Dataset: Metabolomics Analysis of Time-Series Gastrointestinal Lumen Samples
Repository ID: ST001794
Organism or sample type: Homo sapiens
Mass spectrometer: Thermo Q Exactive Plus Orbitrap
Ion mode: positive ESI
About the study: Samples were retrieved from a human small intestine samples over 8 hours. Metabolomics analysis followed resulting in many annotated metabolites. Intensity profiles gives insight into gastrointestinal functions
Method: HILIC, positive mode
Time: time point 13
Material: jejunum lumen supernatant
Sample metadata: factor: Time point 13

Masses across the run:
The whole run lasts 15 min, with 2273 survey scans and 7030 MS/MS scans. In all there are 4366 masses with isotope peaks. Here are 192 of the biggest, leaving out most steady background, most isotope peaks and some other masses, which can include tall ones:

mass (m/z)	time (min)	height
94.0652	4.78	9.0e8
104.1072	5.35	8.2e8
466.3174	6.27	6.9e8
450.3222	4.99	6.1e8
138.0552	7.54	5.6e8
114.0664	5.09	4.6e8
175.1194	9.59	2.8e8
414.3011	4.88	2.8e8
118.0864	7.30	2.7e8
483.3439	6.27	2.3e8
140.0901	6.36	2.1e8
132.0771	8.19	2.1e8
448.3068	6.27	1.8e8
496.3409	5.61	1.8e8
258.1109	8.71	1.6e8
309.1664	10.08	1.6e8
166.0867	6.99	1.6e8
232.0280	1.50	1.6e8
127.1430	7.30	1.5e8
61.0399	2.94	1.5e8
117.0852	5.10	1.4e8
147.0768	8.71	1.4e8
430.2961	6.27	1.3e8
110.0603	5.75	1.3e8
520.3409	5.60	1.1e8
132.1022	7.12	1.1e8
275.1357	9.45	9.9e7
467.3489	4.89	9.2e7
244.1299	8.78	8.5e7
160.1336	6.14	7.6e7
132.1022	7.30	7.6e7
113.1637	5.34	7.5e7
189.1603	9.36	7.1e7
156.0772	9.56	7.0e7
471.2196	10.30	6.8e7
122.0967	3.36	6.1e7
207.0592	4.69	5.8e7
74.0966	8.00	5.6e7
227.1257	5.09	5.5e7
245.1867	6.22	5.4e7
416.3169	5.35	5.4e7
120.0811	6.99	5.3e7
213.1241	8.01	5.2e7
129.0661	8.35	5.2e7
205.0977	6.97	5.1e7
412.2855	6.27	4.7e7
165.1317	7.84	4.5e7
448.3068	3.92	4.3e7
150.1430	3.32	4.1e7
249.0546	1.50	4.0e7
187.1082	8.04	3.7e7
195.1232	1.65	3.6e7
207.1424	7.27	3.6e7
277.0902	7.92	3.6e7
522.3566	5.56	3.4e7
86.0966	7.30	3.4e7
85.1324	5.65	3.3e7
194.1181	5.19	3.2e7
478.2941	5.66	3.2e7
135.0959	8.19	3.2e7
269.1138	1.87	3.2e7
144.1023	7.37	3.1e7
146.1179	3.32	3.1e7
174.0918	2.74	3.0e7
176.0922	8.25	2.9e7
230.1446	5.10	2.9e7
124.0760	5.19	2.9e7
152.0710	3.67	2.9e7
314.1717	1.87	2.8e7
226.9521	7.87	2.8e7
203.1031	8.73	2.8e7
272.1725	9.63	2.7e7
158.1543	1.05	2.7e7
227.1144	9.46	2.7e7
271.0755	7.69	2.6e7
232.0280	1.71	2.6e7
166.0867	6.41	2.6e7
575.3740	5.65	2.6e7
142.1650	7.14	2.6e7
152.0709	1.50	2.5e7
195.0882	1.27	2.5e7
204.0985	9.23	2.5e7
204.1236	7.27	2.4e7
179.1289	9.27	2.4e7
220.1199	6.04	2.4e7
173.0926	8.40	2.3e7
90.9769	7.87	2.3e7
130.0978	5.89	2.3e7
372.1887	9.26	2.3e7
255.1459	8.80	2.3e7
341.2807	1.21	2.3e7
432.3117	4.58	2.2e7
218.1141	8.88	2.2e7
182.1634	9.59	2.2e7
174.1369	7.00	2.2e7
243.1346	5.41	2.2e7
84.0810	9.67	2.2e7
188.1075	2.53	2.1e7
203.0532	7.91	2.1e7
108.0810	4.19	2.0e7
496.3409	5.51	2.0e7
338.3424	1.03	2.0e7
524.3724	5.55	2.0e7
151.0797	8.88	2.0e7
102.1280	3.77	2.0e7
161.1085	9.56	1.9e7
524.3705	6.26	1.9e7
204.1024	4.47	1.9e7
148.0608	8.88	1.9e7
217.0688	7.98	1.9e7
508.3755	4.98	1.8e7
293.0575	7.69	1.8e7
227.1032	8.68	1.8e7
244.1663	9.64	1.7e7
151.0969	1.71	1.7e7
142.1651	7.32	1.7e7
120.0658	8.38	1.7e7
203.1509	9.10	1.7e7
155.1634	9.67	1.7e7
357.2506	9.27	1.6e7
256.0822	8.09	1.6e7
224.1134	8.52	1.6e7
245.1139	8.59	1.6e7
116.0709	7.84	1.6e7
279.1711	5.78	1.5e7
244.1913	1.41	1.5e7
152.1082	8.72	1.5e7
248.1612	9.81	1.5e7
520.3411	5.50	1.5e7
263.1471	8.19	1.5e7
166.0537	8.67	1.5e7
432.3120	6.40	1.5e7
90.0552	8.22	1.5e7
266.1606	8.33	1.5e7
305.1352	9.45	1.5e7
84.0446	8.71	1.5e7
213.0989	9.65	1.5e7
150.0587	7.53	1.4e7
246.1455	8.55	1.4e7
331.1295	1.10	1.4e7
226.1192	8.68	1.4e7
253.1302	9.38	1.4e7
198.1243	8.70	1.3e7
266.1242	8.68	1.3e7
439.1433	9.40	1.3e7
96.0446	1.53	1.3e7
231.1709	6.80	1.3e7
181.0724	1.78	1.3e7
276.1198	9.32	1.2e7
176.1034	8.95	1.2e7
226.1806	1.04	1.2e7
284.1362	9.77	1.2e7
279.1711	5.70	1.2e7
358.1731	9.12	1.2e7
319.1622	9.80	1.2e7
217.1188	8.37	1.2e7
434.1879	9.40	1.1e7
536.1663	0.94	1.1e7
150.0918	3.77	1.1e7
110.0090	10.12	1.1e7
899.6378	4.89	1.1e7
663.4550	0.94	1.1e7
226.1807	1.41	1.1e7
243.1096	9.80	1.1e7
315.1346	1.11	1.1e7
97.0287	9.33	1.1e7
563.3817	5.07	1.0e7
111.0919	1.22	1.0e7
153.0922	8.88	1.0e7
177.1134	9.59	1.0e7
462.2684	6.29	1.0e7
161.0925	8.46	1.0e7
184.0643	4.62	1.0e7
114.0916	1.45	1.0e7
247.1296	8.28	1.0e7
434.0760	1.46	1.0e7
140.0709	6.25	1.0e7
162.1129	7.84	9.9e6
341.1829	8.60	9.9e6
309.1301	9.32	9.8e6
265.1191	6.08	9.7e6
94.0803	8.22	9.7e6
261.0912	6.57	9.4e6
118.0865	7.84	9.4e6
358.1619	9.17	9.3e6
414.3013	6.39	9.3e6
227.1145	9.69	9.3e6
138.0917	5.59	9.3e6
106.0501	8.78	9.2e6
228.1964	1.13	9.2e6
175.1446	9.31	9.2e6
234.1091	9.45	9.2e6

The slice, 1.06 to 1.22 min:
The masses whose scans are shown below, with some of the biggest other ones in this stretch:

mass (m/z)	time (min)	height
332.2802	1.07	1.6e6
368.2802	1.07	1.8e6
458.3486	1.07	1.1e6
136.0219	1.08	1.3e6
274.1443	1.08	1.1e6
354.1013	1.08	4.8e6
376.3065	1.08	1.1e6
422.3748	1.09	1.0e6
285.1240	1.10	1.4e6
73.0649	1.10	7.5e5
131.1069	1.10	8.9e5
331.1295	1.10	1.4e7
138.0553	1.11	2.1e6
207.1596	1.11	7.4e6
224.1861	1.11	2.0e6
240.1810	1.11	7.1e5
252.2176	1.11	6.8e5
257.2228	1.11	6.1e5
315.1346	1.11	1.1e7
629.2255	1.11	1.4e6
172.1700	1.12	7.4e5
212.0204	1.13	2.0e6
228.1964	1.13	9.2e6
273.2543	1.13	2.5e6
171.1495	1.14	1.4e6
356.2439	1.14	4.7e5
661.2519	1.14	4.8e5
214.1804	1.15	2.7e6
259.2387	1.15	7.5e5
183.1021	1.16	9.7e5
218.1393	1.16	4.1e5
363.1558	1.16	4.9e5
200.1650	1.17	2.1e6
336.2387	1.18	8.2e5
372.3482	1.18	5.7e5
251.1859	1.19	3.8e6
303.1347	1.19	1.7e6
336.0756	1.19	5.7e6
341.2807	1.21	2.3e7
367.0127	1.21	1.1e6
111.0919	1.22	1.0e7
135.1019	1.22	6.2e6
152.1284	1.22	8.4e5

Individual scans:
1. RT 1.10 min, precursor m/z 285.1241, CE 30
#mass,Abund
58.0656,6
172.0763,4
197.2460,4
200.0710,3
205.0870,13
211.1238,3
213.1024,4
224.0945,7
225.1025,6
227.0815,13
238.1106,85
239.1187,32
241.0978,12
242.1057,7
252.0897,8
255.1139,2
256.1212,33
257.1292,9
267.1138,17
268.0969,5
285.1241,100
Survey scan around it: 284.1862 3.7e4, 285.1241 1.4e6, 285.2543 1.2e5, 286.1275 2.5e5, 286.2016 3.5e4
Ion formula C16H17N2O3+; adduct and structure open. Confidence 0.99.
Fragment ions: 58.0656 = C3H8N+ | 172.0763 = C11H10NO+ (C5H7NO2 lost) | 205.0870 = C12H13O3+ (C4H4N2 lost) | 213.1024 = C13H13N2O+ (C3H4O2 lost) | 225.1025 = C14H13N2O+ (C2H4O2 lost) | 227.0815 = C13H11N2O2+ (C3H6O lost) | 238.1106 = C15H14N2O+• | 239.1187 = C15H15N2O+ (CH2O2 lost) | 241.0978 = C14H13N2O2+ (C2H4O lost) | 256.1212 = C15H16N2O2+• | 257.1292 = C15H17N2O2+ (CO lost) | 267.1138 = C16H15N2O2+ (H2O lost) | 268.0969 = C16H14NO3+ (NH3 lost) | 285.1241 = C16H17N2O3+ precursor

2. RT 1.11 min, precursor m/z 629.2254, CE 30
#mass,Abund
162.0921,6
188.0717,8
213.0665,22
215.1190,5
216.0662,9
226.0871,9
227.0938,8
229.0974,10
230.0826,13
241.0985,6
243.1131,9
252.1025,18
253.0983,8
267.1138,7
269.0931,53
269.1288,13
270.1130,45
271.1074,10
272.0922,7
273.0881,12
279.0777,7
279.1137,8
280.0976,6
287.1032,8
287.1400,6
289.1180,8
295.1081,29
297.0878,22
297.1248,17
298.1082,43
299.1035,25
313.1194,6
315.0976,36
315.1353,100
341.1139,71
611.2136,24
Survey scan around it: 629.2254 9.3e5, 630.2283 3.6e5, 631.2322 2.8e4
Ranked ion formulas (unconfirmed): C33H33N4O9+, score 0.26; C30H39ClN2NaO9+, score 0.15. Precursor loses H2O to 611.2136.

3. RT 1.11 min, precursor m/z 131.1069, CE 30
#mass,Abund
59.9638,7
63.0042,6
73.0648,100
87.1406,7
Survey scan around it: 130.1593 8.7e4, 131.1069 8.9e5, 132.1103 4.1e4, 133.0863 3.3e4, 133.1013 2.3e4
Ion C7H15O2+, likely [M+H]+ of C7H14O2; structure open. Confidence 0.76.
Fragment ions: 73.0648 = C4H9O+ (C3H6O lost)
Candidates for C7H14O2 [M+H]+, with the chance of each: 3-methoxypropoxycyclopropane, COCCCOC1CC1 0.06 | 4-methoxy-4-methylpentan-2-one, COC(C)(C)CC(C)=O 0.05 | none of these 0.89

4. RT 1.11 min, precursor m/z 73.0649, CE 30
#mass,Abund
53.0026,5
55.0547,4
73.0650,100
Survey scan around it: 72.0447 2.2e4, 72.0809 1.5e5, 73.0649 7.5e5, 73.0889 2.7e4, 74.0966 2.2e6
Comes out with scan 3, whose fragments include this mass, so it may be a piece formed before the scan. Without that clue: Ion formula C4H9O+; adduct and structure open. May be an in-source fragment.

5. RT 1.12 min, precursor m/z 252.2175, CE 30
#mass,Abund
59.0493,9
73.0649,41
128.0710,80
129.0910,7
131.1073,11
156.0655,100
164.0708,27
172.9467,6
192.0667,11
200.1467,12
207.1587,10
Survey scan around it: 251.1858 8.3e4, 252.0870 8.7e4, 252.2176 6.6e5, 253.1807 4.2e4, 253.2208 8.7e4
Ion formula probably C12H30NO4+. A better scan would help confirm this.

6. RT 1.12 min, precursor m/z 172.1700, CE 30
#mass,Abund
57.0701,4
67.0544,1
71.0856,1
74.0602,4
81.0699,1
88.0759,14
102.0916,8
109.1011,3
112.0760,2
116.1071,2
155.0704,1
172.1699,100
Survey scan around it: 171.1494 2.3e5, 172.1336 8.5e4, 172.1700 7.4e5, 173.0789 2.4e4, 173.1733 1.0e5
[M+H]+ of C10H21NO, probably Decanamide, CCCCCCCCCC(N)=O. Confidence 0.72. Class: Fatty Acyls.
Fragment ions: 57.0701 = C4H9+ (C6H13NO lost) | 67.0544 = C5H7+ | 71.0856 = C5H11+ (C5H11NO lost) | 74.0602 = C3H8NO+ (C7H14 lost) | 81.0699 = C6H9+ | 88.0759 = C4H10NO+ (C6H12 lost) | 102.0916 = C5H12NO+ (C5H10 lost) | 109.1011 = C8H13+ | 116.1071 = C6H14NO+ (C4H8 lost) | 172.1699 = C10H22NO+ precursor
Candidates for C10H21NO [M+H]+, with the chance of each: Decanamide, CCCCCCCCCC(N)=O 0.72 | none of these 0.28

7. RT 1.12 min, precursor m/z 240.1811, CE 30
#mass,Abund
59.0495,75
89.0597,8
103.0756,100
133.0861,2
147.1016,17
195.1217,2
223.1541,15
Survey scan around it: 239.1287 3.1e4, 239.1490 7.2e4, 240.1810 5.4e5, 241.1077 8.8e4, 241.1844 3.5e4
[M+NH4]+ of C10H22O5: Tetraglyme, COCCOCCOCCOCCOC. Confidence 0.99. Class: Organooxygen compounds.
Fragment ions: 59.0495 = C3H7O+ | 89.0597 = C4H9O2+ | 103.0756 = C5H11O2+ | 147.1016 = C7H15O3+ | 223.1541 = C10H23O5+ (NH3 lost)
Candidates for C10H22O5 [M+NH4]+, with the chance of each: Tetraglyme, COCCOCCOCCOCCOC 0.99 | none of these 0.01

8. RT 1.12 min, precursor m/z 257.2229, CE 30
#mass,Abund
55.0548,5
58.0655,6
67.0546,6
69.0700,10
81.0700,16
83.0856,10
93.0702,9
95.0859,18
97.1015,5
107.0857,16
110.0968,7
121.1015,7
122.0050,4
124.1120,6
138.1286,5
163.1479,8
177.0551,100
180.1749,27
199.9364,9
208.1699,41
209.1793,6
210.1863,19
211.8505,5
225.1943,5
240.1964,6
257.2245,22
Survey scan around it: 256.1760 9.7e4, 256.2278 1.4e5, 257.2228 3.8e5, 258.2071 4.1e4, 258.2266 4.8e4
Fragments with one fitting formula: 124.1120 C8H14N+, 121.1015 C9H13+, 110.0968 C7H12N+, 107.0857 C8H11+, 95.0859 C7H11+, 93.0702 C7H9+, 83.0856 C6H11+, 81.0700 C6H9+, 69.0700 C5H9+, 67.0546 C5H7+, 58.0655 C3H8N+.

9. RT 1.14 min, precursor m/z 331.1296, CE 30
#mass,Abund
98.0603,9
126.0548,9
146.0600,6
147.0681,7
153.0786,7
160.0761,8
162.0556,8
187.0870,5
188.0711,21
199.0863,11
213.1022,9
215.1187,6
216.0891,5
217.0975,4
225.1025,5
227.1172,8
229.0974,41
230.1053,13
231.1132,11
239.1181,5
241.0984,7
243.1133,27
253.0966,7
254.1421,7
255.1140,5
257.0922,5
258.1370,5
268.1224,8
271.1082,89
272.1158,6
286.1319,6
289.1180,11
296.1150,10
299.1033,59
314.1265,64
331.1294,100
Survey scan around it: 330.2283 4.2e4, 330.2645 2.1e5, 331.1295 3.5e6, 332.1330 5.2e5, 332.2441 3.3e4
Ion formula probably C17H19N2O5+. Confidence 0.78.
Fragment ions: 98.0603 = C5H8NO+ | 126.0548 = C6H8NO2+ | 146.0600 = C9H8NO+ (C8H11NO4 lost) | 160.0761 = C10H10NO+ (C7H9NO4 lost) | 162.0556 = C9H8NO2+ (C8H11NO3 lost) | 187.0870 = C11H11N2O+ (C6H8O4 lost) | 188.0711 = C11H10NO2+ (C6H9NO3 lost) | 199.0863 = C12H11N2O+ (C5H8O4 lost) | 213.1022 = C13H13N2O+ (C4H6O4 lost) | 215.1187 = C13H15N2O+ (C4H4O4 lost) | 217.0975 = C12H13N2O2+ (C5H6O3 lost) | 225.1025 = C14H13N2O+ (C3H6O4 lost) | 229.0974 = C13H13N2O2+ (C4H6O3 lost) | 230.1053 = C13H14N2O2+• | 231.1132 = C13H15N2O2+ (C4H4O3 lost) | 239.1181 = C15H15N2O+ (C2H4O4 lost) | 241.0984 = C14H13N2O2+ (C3H6O3 lost) | 243.1133 = C14H15N2O2+ (C3H4O3 lost) | 255.1140 = C15H15N2O2+ (C2H4O3 lost) | 257.0922 = C14H13N2O3+ (C3H6O2 lost) | 271.1082 = C15H15N2O3+ (C2H4O2 lost) | 299.1033 = C16H15N2O4+ (CH4O lost) | 314.1265 = C17H18N2O4+• | 331.1294 = C17H19N2O5+ precursor

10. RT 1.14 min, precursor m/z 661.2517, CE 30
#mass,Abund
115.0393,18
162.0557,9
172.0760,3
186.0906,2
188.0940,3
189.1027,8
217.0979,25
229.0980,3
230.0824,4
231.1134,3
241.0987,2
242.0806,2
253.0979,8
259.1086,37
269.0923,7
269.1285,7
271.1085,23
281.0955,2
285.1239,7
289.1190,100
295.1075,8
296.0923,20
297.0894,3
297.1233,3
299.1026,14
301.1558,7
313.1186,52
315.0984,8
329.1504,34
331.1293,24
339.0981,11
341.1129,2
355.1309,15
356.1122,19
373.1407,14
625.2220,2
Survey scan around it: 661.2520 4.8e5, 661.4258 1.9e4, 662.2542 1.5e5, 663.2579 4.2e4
Ranked ion formulas (unconfirmed): C34H37N4O10+, score 0.13. Fragments with one fitting formula: 115.0393 C5H7O3+.

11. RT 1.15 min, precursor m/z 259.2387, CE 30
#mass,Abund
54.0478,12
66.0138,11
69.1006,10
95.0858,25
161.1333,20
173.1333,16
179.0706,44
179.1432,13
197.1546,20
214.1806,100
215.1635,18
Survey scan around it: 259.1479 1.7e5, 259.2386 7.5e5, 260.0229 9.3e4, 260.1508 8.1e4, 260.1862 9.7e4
Ion formula probably C14H31N2O2+.

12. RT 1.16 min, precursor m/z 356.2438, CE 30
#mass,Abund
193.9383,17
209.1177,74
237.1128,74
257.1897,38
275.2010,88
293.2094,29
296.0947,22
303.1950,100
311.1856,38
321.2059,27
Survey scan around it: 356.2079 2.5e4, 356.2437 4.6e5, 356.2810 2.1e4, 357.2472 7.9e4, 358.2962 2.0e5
Ion formula probably C19H34NO5+. Confidence 0.85.
Fragment ions: 209.1177 = C12H17O3+ (C7H17NO2 lost) | 257.1897 = C18H25O+ | 275.2010 = C18H27O2+ | 311.1856 = C17H27O5+ (C2H7N lost) | 321.2059 = C19H29O4+ (H2O + NH3 lost)

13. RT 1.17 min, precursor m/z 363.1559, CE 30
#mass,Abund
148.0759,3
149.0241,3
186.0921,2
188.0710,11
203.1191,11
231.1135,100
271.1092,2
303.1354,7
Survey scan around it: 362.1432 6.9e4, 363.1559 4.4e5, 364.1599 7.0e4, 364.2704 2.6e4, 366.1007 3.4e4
Ion C18H23N2O6+, likely [M+H]+ of C18H22N2O6; structure open. Confidence 0.84.
Fragment ions: 188.0710 = C11H10NO2+ (C7H13NO4 lost) | 203.1191 = C12H15N2O+ (C6H8O5 lost) | 231.1135 = C13H15N2O2+ (C5H8O4 lost) | 303.1354 = C16H19N2O4+ (C2H4O2 lost)

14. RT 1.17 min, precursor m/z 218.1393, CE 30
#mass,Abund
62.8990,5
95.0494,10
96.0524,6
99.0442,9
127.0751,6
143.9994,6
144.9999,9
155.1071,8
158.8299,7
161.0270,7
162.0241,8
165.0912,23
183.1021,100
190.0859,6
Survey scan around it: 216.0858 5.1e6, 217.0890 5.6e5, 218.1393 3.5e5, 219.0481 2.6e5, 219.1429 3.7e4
Ion C10H20NO4+, likely [M+NH4]+ of C10H16O4; structure open. Confidence 0.93.
Fragment ions: 95.0494 = C6H7O+ | 99.0442 = C5H7O2+ (C5H13NO2 lost) | 127.0751 = C7H11O2+ (C3H9NO2 lost) | 155.1071 = C9H15O2+ (CH5NO2 lost) | 165.0912 = C10H13O2+ (2 H2O + NH3 lost) | 183.1021 = C10H15O3+ (H2O + NH3 lost)
Candidates for C10H16O4 [M+NH4]+, with the chance of each: 6,9-dioxo-decanoic acid, CC(=O)CCC(=O)CCCCC(=O)O 0.44 | none of these 0.56

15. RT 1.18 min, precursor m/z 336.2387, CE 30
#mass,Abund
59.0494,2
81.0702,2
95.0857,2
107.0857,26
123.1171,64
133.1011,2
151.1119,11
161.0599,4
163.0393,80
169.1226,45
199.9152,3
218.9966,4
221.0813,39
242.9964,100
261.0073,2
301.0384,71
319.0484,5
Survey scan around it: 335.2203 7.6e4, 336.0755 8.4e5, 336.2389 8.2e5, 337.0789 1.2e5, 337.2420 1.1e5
Ion formula probably C16H34NO6+. This spectrum alone may not be enough to confirm it. The spectrum may be mixed.

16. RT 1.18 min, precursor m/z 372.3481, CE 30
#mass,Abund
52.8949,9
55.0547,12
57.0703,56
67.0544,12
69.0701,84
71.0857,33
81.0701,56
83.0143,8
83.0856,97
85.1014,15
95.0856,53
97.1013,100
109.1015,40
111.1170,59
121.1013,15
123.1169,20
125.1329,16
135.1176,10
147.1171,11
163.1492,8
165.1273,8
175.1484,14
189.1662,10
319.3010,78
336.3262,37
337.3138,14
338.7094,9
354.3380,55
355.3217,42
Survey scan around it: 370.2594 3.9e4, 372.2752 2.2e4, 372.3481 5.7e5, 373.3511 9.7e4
Ion formula C22H46NO3+; adduct and structure open. Confidence 0.95.
Fragment ions: 55.0547 = C4H7+ | 57.0703 = C4H9+ | 67.0544 = C5H7+ | 69.0701 = C5H9+ | 71.0857 = C5H11+ | 81.0701 = C6H9+ | 83.0856 = C6H11+ | 85.1014 = C6H13+ | 95.0856 = C7H11+ | 97.1013 = C7H13+ | 109.1015 = C8H13+ | 111.1170 = C8H15+ | 121.1013 = C9H13+ | 123.1169 = C9H15+ | 125.1329 = C9H17+ | 135.1176 = C10H15+ | 147.1171 = C11H15+ | 163.1492 = C12H19+ | 165.1273 = C11H17O+ | 175.1484 = C13H19+ | 319.3010 = C22H39O+ (2 H2O + NH3 lost) | 336.3262 = C22H42NO+ (2 H2O lost) | 354.3380 = C22H44NO2+ (H2O lost) | 355.3217 = C22H43O3+ (NH3 lost)

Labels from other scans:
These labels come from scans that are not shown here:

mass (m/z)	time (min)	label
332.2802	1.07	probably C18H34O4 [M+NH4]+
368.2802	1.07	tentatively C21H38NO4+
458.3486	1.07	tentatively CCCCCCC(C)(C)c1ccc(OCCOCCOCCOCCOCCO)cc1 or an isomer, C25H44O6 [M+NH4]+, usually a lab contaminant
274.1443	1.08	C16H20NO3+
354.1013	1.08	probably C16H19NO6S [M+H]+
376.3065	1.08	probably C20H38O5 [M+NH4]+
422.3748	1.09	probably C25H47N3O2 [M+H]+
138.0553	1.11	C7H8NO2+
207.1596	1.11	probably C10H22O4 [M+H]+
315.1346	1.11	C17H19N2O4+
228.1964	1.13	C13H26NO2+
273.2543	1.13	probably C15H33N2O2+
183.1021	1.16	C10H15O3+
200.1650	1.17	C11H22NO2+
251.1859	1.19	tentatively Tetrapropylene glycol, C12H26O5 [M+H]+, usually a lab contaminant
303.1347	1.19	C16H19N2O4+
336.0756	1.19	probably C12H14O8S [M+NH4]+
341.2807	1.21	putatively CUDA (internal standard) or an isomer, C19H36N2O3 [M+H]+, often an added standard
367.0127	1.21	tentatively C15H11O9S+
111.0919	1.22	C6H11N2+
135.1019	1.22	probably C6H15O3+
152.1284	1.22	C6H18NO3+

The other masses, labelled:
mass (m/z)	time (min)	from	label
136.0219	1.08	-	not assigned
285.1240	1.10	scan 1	C16H17N2O3+
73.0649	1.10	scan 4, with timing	C4H9O+, probably an in-source fragment of the molecule that gives 131.1069 (C7H14O2)
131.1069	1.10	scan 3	probably C7H14O2 [M+H]+
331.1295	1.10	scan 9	tentatively C17H19N2O5+
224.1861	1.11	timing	probably [M+NH4]+ of the molecule that gives 207.1596 (C10H22O4)
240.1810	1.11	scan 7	Tetraglyme, C10H22O5 [M+NH4]+, usually a lab contaminant
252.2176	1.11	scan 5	tentatively C12H30NO4+
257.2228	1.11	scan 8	not assigned
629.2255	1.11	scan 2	not assigned
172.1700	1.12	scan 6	likely Decanamide, C10H21NO [M+H]+
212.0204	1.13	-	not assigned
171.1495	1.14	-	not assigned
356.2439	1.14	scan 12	tentatively C19H34NO5+
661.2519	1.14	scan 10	not assigned
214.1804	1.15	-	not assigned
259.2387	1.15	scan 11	tentatively C14H31N2O2+
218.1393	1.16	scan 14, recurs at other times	probably C10H16O4 [M+NH4]+ (perhaps background, or a peak's tail)
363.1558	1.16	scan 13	probably C18H22N2O6 [M+H]+
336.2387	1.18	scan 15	tentatively C16H34NO6+ (the spectrum may be mixed)
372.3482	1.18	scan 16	C22H46NO3+

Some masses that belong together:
- At 1.10 min, 2 masses probably come from one molecule, C7H14O2: 131.1069 [M+H]+ and 73.0649 fragment.
- At 1.11 min, 2 masses probably come from one molecule, C10H22O4: 207.1596 [M+H]+ and 224.1861 [M+NH4]+.